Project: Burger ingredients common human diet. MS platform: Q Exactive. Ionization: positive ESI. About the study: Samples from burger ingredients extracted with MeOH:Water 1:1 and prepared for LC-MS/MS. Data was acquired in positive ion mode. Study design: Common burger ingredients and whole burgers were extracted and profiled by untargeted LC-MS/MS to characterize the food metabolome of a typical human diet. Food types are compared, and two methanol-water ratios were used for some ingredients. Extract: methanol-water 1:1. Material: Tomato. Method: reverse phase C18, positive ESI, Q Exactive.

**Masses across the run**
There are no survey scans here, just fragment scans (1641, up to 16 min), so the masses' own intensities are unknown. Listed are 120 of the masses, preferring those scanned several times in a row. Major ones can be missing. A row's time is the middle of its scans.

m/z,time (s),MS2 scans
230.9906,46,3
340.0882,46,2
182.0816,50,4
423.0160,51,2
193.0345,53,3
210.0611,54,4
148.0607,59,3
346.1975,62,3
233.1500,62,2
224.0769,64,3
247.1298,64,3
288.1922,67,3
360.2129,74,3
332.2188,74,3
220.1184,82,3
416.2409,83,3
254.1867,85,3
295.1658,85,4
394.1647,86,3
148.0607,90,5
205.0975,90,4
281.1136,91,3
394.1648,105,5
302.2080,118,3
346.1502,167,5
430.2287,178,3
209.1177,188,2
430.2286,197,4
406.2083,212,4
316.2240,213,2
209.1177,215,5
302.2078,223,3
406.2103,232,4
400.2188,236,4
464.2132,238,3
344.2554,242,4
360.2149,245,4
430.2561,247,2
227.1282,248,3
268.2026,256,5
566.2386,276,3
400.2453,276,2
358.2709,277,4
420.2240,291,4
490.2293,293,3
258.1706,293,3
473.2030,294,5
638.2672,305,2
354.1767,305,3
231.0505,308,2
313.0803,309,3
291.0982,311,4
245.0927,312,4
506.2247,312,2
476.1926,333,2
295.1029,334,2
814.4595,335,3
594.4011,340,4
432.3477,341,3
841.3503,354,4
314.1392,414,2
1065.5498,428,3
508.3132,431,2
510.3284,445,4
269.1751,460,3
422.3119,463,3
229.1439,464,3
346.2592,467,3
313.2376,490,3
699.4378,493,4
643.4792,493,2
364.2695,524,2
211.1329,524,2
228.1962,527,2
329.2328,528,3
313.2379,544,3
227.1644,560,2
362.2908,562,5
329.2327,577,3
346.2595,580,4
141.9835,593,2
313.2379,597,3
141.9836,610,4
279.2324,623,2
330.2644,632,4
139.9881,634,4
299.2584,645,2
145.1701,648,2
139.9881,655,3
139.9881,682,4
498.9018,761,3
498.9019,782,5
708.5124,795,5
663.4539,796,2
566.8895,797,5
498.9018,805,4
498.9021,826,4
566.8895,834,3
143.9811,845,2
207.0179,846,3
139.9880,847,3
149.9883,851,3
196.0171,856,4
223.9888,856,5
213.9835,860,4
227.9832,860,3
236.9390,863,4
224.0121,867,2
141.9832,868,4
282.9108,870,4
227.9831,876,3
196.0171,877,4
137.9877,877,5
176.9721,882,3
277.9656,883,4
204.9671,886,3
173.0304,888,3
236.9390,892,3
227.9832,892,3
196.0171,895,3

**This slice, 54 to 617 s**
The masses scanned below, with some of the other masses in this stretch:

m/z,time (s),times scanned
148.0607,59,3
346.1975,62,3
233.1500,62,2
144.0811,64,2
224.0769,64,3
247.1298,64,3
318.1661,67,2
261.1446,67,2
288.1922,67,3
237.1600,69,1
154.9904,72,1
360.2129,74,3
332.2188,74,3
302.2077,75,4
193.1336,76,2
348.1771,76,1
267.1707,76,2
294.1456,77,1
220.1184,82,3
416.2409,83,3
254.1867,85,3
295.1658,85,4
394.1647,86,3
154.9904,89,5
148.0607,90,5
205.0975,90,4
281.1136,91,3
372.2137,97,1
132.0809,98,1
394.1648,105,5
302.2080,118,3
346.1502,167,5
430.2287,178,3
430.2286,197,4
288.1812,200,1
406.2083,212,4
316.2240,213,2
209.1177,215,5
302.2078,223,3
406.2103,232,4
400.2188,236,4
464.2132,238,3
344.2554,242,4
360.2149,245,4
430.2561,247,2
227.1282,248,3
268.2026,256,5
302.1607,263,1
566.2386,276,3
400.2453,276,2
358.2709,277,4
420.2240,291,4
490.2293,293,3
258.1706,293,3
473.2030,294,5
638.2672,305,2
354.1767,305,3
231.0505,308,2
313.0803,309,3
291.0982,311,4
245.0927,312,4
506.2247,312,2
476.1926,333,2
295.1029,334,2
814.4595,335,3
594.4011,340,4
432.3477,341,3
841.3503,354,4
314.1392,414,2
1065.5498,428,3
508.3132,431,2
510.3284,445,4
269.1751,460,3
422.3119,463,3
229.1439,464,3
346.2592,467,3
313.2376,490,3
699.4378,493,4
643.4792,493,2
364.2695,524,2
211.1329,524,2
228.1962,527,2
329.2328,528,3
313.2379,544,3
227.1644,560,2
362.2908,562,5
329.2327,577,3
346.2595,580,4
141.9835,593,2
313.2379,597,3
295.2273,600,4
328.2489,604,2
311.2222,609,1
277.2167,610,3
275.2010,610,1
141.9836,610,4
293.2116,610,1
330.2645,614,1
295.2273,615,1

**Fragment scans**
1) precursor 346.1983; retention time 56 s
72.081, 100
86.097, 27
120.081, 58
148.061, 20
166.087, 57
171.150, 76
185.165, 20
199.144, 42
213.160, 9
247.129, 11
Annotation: C15H28N3O6+; most likely C15H27N3O6 as [M+H]+. No structure assigned.
Candidates for C15H27N3O6 [M+H]+, with the chance of each:
  Val-Leu-Asp, CC(C)CC(NC(=O)C(N)C(C)C)C(=O)NC(CC(=O)O)C(=O)O (0.04)
  Leu-Val-Asp, CC(C)CC(N)C(=O)NC(C(=O)NC(CC(=O)O)C(=O)O)C(C)C (0.03)
  Leu-Asp-Val, CC(C)CC(N)C(=O)NC(CC(=O)O)C(=O)NC(C(=O)O)C(C)C (0.03)
  none of these (0.90)

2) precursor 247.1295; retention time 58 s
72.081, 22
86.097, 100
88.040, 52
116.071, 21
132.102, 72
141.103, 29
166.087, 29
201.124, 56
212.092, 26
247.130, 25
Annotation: Level 2: aspartylleucine | C10H18N2O5 | [M+H]+ | CC(C)CC(NC(=O)C(N)CC(=O)O)C(=O)O Regioisomers cannot be ruled out by MS2. (Organic acids and derivatives > Carboxylic acids and derivatives)

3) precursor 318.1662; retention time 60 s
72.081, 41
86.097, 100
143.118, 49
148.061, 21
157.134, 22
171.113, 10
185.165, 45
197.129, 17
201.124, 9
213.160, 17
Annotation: C13H24N3O6+; most likely C13H23N3O6 as [M+H]+. No structure assigned. Class: Polypeptides.

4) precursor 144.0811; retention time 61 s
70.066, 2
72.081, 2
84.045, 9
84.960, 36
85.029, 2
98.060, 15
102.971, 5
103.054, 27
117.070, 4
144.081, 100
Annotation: Mass differences fit HCN to 117.070. Ion formula probably C10H10N+. This spectrum alone may not be enough to confirm it.

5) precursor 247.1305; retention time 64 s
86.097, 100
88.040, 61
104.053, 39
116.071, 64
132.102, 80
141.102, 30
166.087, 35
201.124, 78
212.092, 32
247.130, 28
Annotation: [M+H]+ of C10H18N2O5; a weak lead is Asp-Ile, CCC(C)C(NC(=O)C(N)CC(=O)O)C(=O)O or something close to it. Class: Carboxylic acids and derivatives.

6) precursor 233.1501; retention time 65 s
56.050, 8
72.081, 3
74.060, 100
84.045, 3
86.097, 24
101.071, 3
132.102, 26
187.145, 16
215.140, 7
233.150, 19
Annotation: Mass differences fit CH2O2 to 187.145. C10H21N2O4+; most likely C10H20N2O4 as [M+H]+. No structure assigned. Class: Carboxylic acids and derivatives.

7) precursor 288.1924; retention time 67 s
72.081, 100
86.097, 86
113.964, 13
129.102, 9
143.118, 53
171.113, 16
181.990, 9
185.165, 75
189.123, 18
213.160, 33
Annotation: Mass differences fit C2H5NO2 to 213.160. [M+H]+ of C13H25N3O4; a weak lead is Ile-Val-Gly, CCC(C)C(N)C(=O)NC(C(=O)NCC(=O)O)C(C)C or something close to it. Class: Polypeptides.
Candidates for C13H25N3O4 [M+H]+, with the chance of each:
  Ile-Val-Gly, CCC(C)C(N)C(=O)NC(C(=O)NCC(=O)O)C(C)C (0.43)
  Val-Ile-Gly, CCC(C)C(NC(=O)C(N)C(C)C)C(=O)NCC(=O)O (0.04)
  none of these (0.53)

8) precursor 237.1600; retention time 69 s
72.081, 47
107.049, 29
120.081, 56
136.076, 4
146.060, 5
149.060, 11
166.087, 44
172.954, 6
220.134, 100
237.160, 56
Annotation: Mass differences fit NH3 to 220.134. [M+H]+ of C13H20N2O2; best candidate, uncertain: N-(4-aminobutyl)-3-(4-hydroxyphenyl)propanimidic acid, NCCCCNC(=O)CCc1ccc(O)cc1.
Candidates for C13H20N2O2 [M+H]+, with the chance of each:
  N-(4-aminobutyl)-3-(4-hydroxyphenyl)propanimidic acid, NCCCCNC(=O)CCc1ccc(O)cc1 (0.62)
  N-(4-aminobutyl)-3-(2-hydroxyphenyl)propanamide, NCCCCNC(=O)CCc1ccccc1O (0.03)
  none of these (0.35)

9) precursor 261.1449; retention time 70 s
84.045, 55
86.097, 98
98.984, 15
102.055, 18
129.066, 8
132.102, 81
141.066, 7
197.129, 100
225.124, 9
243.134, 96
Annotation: Mass differences fit H2O to 243.134, CH2O2 + H2O to 197.129, C5H7NO3 to 132.102. [M+H]+ of C11H20N2O5; a weak lead is Glu-Leu, CC(C)CC(NC(=O)C(N)CCC(=O)O)C(=O)O or something close to it. Class: Carboxylic acids and derivatives.
Candidates for C11H20N2O5 [M+H]+, with the chance of each:
  Glu-Leu, CC(C)CC(NC(=O)C(N)CCC(=O)O)C(=O)O (0.41)
  none of these (0.59)

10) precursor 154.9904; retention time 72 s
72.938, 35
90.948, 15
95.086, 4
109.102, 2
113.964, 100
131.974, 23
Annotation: Reads as inorganic or metal-containing ion.

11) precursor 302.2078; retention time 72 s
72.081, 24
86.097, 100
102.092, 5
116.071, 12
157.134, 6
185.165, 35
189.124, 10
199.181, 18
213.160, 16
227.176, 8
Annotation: [M+H]+ of C14H27N3O4; a weak lead is Ile-Val-Ala, CCC(C)C(N)C(=O)NC(C(=O)NC(C)C(=O)O)C(C)C or something close to it.
Candidates for C14H27N3O4 [M+H]+, with the chance of each:
  Ile-Val-Ala, CCC(C)C(N)C(=O)NC(C(=O)NC(C)C(=O)O)C(C)C (0.24)
  Val-Ile-Ala, CCC(C)C(NC(=O)C(N)C(C)C)C(=O)NC(C)C(=O)O (0.04)
  Leu-Val-Ala, CC(C)CC(N)C(=O)NC(C(=O)NC(C)C(=O)O)C(C)C (0.03)
  none of these (0.69)

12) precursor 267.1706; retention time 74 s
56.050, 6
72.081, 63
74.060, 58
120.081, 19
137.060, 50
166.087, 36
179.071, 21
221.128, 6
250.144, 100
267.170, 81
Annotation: Mass differences fit NH3 to 250.144. [M+H]+ of C14H22N2O3; best candidate, uncertain: COc1cc(CCC(=O)NCCCCN)ccc1O. Class: Phenols.
Candidates for C14H22N2O3 [M+H]+, with the chance of each:
  COc1cc(CCC(=O)NCCCCN)ccc1O (0.53)
  COc1ccc(CCC(=O)NCCCCN)cc1O (in silico) (0.03)
  none of these (0.44)

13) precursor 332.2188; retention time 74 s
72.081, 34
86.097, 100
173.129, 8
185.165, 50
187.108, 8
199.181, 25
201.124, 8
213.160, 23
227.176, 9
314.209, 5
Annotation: C15H30N3O5+; most likely C15H29N3O5 as [M+H]+. No structure assigned. Class: Polypeptides.
Candidates for C15H29N3O5 [M+H]+, with the chance of each:
  Ile-Ile-Ser, CCC(C)C(N)C(=O)NC(C(=O)NC(CO)C(=O)O)C(C)CC (0.09)
  Ile-Leu-Ser, CCC(C)C(N)C(=O)NC(CC(C)C)C(=O)NC(CO)C(=O)O (0.08)
  Leu-Ile-Ser, CCC(C)C(NC(=O)C(N)CC(C)C)C(=O)NC(CO)C(=O)O (0.07)
  Leu-Leu-Ser, CC(C)CC(N)C(=O)NC(CC(C)C)C(=O)NC(CO)C(=O)O (0.05)
  none of these (0.71)

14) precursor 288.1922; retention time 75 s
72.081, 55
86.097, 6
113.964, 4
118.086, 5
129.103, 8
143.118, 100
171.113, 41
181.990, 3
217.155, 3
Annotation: [M+H]+ of C13H25N3O4; probably Ala-Val-Val, CC(N)C(=O)NC(C(=O)NC(C(=O)O)C(C)C)C(C)C or a near isomer. Class: Polypeptides.

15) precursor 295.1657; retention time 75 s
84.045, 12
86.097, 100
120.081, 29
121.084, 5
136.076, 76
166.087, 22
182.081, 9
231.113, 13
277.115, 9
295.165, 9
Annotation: C15H23N2O4+; most likely C15H22N2O4 as [M+H]+. No structure assigned. Class: Carboxylic acids and derivatives.
Candidates for C15H22N2O4 [M+H]+, with the chance of each:
  H-Leu-Tyr-OH, CC(C)CC(N)C(=O)NC(Cc1ccc(O)cc1)C(=O)O (0.19)
  Ile-Tyr, CCC(C)C(N)C(=O)NC(Cc1ccc(O)cc1)C(=O)O (0.06)
  none of these (0.75)

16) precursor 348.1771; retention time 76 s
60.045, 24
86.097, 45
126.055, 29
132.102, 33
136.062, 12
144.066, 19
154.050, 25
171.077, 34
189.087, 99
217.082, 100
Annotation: C14H26N3O7+; most likely C14H25N3O7 as [M+H]+. No structure assigned. Class: Carboxylic acids and derivatives.
Candidates for C14H25N3O7 [M+H]+, with the chance of each:
  Ser-Glu-Leu, CC(C)CC(NC(=O)C(CCC(=O)O)NC(=O)C(N)CO)C(=O)O (0.24)
  Ser-Glu-Ile, CCC(C)C(NC(=O)C(CCC(=O)O)NC(=O)C(N)CO)C(=O)O (0.07)
  none of these (0.69)

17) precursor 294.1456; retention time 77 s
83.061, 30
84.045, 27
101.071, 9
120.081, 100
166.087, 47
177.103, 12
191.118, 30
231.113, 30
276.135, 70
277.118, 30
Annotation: Mass differences fit NH3 to 277.118, H2O to 276.135. [M+H]+ of C14H19N3O4; a weak lead is Gln-Phe, NC(=O)CCC(N)C(=O)NC(Cc1ccccc1)C(=O)O or something close to it. Class: Carboxylic acids and derivatives.

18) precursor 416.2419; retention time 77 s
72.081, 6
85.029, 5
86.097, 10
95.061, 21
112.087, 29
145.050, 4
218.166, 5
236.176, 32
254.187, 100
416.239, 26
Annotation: C19H34N3O7+; most likely C19H33N3O7 as [M+H]+. No structure assigned.

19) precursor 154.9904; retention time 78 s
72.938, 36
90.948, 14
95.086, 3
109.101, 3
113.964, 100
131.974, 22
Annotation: Reads as inorganic or metal-containing ion.

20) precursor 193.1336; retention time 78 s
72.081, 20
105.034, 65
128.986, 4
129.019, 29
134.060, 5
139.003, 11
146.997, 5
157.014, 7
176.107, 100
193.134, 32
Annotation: Mass differences fit NH3 to 176.107. Likely Aminobutyl benzamide, NCCCCNC(=O)c1ccccc1 (C11H16N2O, [M+H]+). Class: Benzene and substituted derivatives.
Candidates for C11H16N2O [M+H]+, with the chance of each:
  Aminobutyl benzamide, NCCCCNC(=O)c1ccccc1 (0.75)
  none of these (0.25)

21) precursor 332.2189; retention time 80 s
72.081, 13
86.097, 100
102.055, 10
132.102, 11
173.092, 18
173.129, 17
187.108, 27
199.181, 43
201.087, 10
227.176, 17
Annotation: C15H30N3O5+; most likely C15H29N3O5 as [M+H]+. No structure assigned. Class: Polypeptides.
Candidates for C15H29N3O5 [M+H]+, with the chance of each:
  Ile-Ile-Ser, CCC(C)C(N)C(=O)NC(C(=O)NC(CO)C(=O)O)C(C)CC (0.09)
  Ile-Leu-Ser, CCC(C)C(N)C(=O)NC(CC(C)C)C(=O)NC(CO)C(=O)O (0.08)
  Leu-Ile-Ser, CCC(C)C(NC(=O)C(N)CC(C)C)C(=O)NC(CO)C(=O)O (0.07)
  Leu-Leu-Ser, CC(C)CC(N)C(=O)NC(CC(C)C)C(=O)NC(CO)C(=O)O (0.05)
  none of these (0.71)

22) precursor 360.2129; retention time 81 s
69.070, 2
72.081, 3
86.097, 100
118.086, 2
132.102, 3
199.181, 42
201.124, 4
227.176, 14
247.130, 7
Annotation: C16H30N3O6+; most likely C16H29N3O6 as [M+H]+. No structure assigned.
Candidates for C16H29N3O6 [M+H]+, with the chance of each:
  Ile-Ile-Asp, CCC(C)C(N)C(=O)NC(C(=O)NC(CC(=O)O)C(=O)O)C(C)CC (0.11)
  Ile-Leu-Asp, CCC(C)C(N)C(=O)NC(CC(C)C)C(=O)NC(CC(=O)O)C(=O)O (0.09)
  Leu-Ile-Asp, CCC(C)C(NC(=O)C(N)CC(C)C)C(=O)NC(CC(=O)O)C(=O)O (0.08)
  Leu-Leu-Asp, CC(C)CC(N)C(=O)NC(CC(C)C)C(=O)NC(CC(=O)O)C(=O)O (0.06)
  none of these (0.66)

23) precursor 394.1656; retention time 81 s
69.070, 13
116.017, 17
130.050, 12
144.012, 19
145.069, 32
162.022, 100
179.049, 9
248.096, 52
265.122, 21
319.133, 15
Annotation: Mass differences fit C2H5NO2 to 319.133, C5H7NO3 to 265.122. [M+H]+ of C15H27N3O7S; a weak lead is NC(CCC(=O)NC(CSCCCCCO)C(=O)NCC(=O)O)C(=O)O or something close to it. Class: Carboxylic acids and derivatives.
Candidates for C15H27N3O7S [M+H]+, with the chance of each:
  NC(CCC(=O)NC(CSCCCCCO)C(=O)NCC(=O)O)C(=O)O (0.16)
  CC(C)(CCO)SCC(NC(=O)CCC(N)C(=O)O)C(=O)NCC(=O)O (0.08)
  CCCC(O)CSCC(NC(=O)CCC(N)C(=O)O)C(=O)NCC(=O)O (0.04)
  none of these (0.72)

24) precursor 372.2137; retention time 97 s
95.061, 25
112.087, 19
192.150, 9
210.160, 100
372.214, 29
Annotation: Mass differences fit C6H10O5 to 210.160. C17H30N3O6+; most likely C17H29N3O6 as [M+H]+. No structure assigned.
Candidates for C17H29N3O6 [M+H]+, with the chance of each:
  CCCCCC(=O)NCCc1cncn1C1OC(CO)C(O)C(O)C1O (in silico) (0.13)
  none of these (0.87)

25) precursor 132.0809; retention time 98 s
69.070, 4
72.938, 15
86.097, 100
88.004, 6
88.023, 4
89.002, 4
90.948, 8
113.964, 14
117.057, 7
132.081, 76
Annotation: Ion formula probably C9H10N+. Some main peaks are unassigned, so the spectrum may be mixed.

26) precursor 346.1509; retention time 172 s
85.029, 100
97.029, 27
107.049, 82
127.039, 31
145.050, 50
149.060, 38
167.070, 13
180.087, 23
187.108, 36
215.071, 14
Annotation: The ion is C15H24NO8+. Class: Organooxygen compounds.

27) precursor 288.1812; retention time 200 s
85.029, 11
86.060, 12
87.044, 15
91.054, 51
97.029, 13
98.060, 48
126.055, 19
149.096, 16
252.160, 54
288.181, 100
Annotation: Mass differences fit 2 H2O to 252.160. C14H26NO5+; most likely C14H25NO5 as [M+H]+. No structure assigned.

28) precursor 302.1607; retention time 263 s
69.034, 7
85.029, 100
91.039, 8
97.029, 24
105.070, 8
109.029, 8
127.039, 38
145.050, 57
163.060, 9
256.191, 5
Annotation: Phenylethyl 2-Glucoside, C14H20O6, [M+NH4]+, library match (level 2). SMILES O1C(CO)C(O)C(O)C(O)C1OCCc1ccccc1 Stereochemistry is not determined. Compound class: Organooxygen compounds.

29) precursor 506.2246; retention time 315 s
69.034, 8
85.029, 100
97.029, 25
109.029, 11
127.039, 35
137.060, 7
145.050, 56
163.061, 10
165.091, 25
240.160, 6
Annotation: Level 3: related to the [M+NH4]+ ion of a known compound, C=CCc1ccc(OC2OC(COC3OC(CO)C(O)C(O)C3O)C(O)C(O)C2O)c(O)c1, with +CH2 (+14.0157 Da). 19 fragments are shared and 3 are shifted. Ion C22H36NO12+, neutral C22H32O12. Reads as one more CH2 (methylated form or homolog). The link is tentative.

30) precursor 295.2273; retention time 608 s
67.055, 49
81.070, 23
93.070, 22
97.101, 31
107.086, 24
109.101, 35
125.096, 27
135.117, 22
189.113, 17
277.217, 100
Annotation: The ion is C18H31O3+.

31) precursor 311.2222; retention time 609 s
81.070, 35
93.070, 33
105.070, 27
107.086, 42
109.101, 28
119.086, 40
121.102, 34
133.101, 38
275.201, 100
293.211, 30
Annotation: The ion is C18H31O4+. Class: Fatty Acyls.

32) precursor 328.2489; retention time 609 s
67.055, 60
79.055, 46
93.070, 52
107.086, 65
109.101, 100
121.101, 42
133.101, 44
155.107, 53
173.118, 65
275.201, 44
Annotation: The ion is C18H34NO4+.

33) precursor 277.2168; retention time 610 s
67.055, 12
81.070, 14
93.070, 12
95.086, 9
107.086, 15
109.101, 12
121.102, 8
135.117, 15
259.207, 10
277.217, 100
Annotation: The ion is C18H29O2+. Class: Fatty Acyls.

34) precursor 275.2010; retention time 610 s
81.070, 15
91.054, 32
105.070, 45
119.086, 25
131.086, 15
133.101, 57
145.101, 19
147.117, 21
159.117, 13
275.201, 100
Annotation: The ion is C18H27O2+. Class: Fatty Acyls. Possibly formed in the source.

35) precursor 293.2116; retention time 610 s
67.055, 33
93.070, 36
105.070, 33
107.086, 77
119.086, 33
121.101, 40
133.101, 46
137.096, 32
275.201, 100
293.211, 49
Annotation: The ion is C18H29O3+. Class: Fatty Acyls.

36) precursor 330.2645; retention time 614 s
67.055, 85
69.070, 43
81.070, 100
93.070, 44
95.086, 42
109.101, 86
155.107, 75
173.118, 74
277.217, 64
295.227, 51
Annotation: The ion is C18H36NO4+.

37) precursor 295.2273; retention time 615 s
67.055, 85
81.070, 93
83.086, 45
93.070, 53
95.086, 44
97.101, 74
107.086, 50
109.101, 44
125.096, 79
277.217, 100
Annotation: The ion is C18H31O3+.

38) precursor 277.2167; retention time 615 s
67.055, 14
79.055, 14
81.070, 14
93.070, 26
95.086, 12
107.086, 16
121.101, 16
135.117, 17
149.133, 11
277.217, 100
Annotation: The ion is C18H29O2+.

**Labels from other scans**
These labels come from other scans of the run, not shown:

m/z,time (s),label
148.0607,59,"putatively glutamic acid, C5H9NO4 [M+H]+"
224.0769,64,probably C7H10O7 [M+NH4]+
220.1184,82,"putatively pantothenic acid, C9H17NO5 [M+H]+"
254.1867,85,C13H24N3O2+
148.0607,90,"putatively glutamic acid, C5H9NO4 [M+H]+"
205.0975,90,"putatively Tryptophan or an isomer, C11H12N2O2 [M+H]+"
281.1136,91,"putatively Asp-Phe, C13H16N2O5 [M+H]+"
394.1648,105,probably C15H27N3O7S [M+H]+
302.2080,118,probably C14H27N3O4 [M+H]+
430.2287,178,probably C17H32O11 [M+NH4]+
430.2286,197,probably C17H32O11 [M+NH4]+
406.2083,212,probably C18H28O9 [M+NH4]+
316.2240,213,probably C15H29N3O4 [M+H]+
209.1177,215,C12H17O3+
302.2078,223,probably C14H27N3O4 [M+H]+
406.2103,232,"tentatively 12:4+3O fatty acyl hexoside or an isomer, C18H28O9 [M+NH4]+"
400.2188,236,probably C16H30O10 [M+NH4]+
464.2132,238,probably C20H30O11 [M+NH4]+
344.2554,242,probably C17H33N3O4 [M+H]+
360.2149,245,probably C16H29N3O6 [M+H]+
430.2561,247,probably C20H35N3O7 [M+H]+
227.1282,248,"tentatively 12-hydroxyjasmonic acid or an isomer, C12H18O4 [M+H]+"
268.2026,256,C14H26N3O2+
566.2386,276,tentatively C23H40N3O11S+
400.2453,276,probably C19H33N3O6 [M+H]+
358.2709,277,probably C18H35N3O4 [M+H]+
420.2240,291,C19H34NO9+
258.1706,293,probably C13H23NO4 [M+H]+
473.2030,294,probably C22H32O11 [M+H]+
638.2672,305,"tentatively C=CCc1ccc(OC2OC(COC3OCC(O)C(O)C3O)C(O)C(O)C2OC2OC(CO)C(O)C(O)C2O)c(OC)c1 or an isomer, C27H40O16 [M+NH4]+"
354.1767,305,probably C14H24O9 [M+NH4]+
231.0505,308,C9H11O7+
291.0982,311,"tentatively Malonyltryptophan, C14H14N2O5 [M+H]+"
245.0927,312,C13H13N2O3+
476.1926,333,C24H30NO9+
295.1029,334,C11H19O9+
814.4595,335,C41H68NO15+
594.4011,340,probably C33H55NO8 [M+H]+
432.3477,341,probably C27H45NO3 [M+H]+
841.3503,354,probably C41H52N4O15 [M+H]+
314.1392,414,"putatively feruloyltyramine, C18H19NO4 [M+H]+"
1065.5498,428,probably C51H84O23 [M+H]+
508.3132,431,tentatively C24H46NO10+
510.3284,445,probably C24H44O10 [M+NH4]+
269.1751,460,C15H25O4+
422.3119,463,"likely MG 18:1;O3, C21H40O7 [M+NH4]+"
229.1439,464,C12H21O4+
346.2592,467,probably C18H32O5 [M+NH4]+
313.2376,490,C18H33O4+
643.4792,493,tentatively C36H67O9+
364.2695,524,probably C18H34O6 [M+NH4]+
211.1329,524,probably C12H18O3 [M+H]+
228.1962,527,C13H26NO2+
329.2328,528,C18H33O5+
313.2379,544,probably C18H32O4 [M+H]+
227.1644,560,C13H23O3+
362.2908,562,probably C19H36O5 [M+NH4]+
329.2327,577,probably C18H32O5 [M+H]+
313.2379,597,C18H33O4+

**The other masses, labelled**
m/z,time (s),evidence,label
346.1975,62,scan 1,probably C15H27N3O6 [M+H]+
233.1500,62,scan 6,probably C10H20N2O4 [M+H]+
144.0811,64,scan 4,tentatively C10H10N+
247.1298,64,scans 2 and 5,"putatively aspartylleucine or an isomer, C10H18N2O5 [M+H]+"
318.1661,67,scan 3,probably C13H23N3O6 [M+H]+
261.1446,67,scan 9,"tentatively Glu-Leu or an isomer, C11H20N2O5 [M+H]+"
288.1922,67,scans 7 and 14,"likely Ala-Val-Val or an isomer, C13H25N3O4 [M+H]+"
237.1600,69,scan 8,"tentatively N-(4-aminobutyl)-3-(4-hydroxyphenyl)propanimidic acid, C13H20N2O2 [M+H]+"
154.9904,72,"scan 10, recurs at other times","probably an inorganic or metal-containing ion (perhaps background, or a peak's tail)"
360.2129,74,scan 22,probably C16H29N3O6 [M+H]+
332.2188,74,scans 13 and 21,probably C15H29N3O5 [M+H]+
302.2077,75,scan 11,"tentatively Ile-Val-Ala or an isomer, C14H27N3O4 [M+H]+"
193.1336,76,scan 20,"likely Aminobutyl benzamide, C11H16N2O [M+H]+"
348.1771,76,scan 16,probably C14H25N3O7 [M+H]+
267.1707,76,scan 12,"tentatively COc1cc(CCC(=O)NCCCCN)ccc1O, C14H22N2O3 [M+H]+"
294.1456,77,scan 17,"tentatively Gln-Phe or an isomer, C14H19N3O4 [M+H]+"
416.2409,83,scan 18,probably C19H33N3O7 [M+H]+
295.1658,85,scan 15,probably C15H22N2O4 [M+H]+
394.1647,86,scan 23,"tentatively NC(CCC(=O)NC(CSCCCCCO)C(=O)NCC(=O)O)C(=O)O or an isomer, C15H27N3O7S [M+H]+"
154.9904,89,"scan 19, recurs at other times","probably an inorganic or metal-containing ion (perhaps background, or a peak's tail)"
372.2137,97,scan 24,probably C17H29N3O6 [M+H]+
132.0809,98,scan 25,tentatively C9H10N+ (the spectrum may be mixed)
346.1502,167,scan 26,C15H24NO8+
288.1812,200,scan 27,probably C14H25NO5 [M+H]+
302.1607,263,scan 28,"putatively Phenylethyl 2-Glucoside or an isomer, C14H20O6 [M+NH4]+"
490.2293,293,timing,probably [M+NH4]+ of the molecule that gives 473.2030 (C22H32O11)
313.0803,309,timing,probably [M+Na]+ of the molecule that gives 291.0982 (tentatively Malonyltryptophan)
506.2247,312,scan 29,probably C22H32O12 [M+NH4]+
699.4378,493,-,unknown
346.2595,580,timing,probably [M+NH4]+ of the molecule that gives 329.2327 (C18H32O5)
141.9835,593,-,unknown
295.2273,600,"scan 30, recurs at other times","C18H31O3+ (perhaps background, or a peak's tail)"
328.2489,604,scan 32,C18H34NO4+
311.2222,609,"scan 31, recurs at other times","C18H31O4+ (perhaps background, or a peak's tail)"
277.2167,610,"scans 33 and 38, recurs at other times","C18H29O2+ (perhaps background, or a peak's tail)"
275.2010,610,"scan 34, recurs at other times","C18H27O2+ (perhaps background, or a peak's tail)"
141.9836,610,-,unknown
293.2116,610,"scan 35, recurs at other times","C18H29O3+ (perhaps background, or a peak's tail)"
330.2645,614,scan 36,C18H36NO4+
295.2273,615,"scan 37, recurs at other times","C18H31O3+ (perhaps background, or a peak's tail)"

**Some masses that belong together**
- At 294 s, 2 masses probably come from one molecule, C22H32O11: 473.2030 [M+H]+ and 490.2293 [M+NH4]+.
- At 311 s, 2 masses probably come from one molecule, tentatively Malonyltryptophan (C14H14N2O5): 291.0982 [M+H]+ and 313.0803 [M+Na]+.
- At 577 s, 2 masses probably come from one molecule, C18H32O5: 329.2327 [M+H]+ and 346.2595 [M+NH4]+.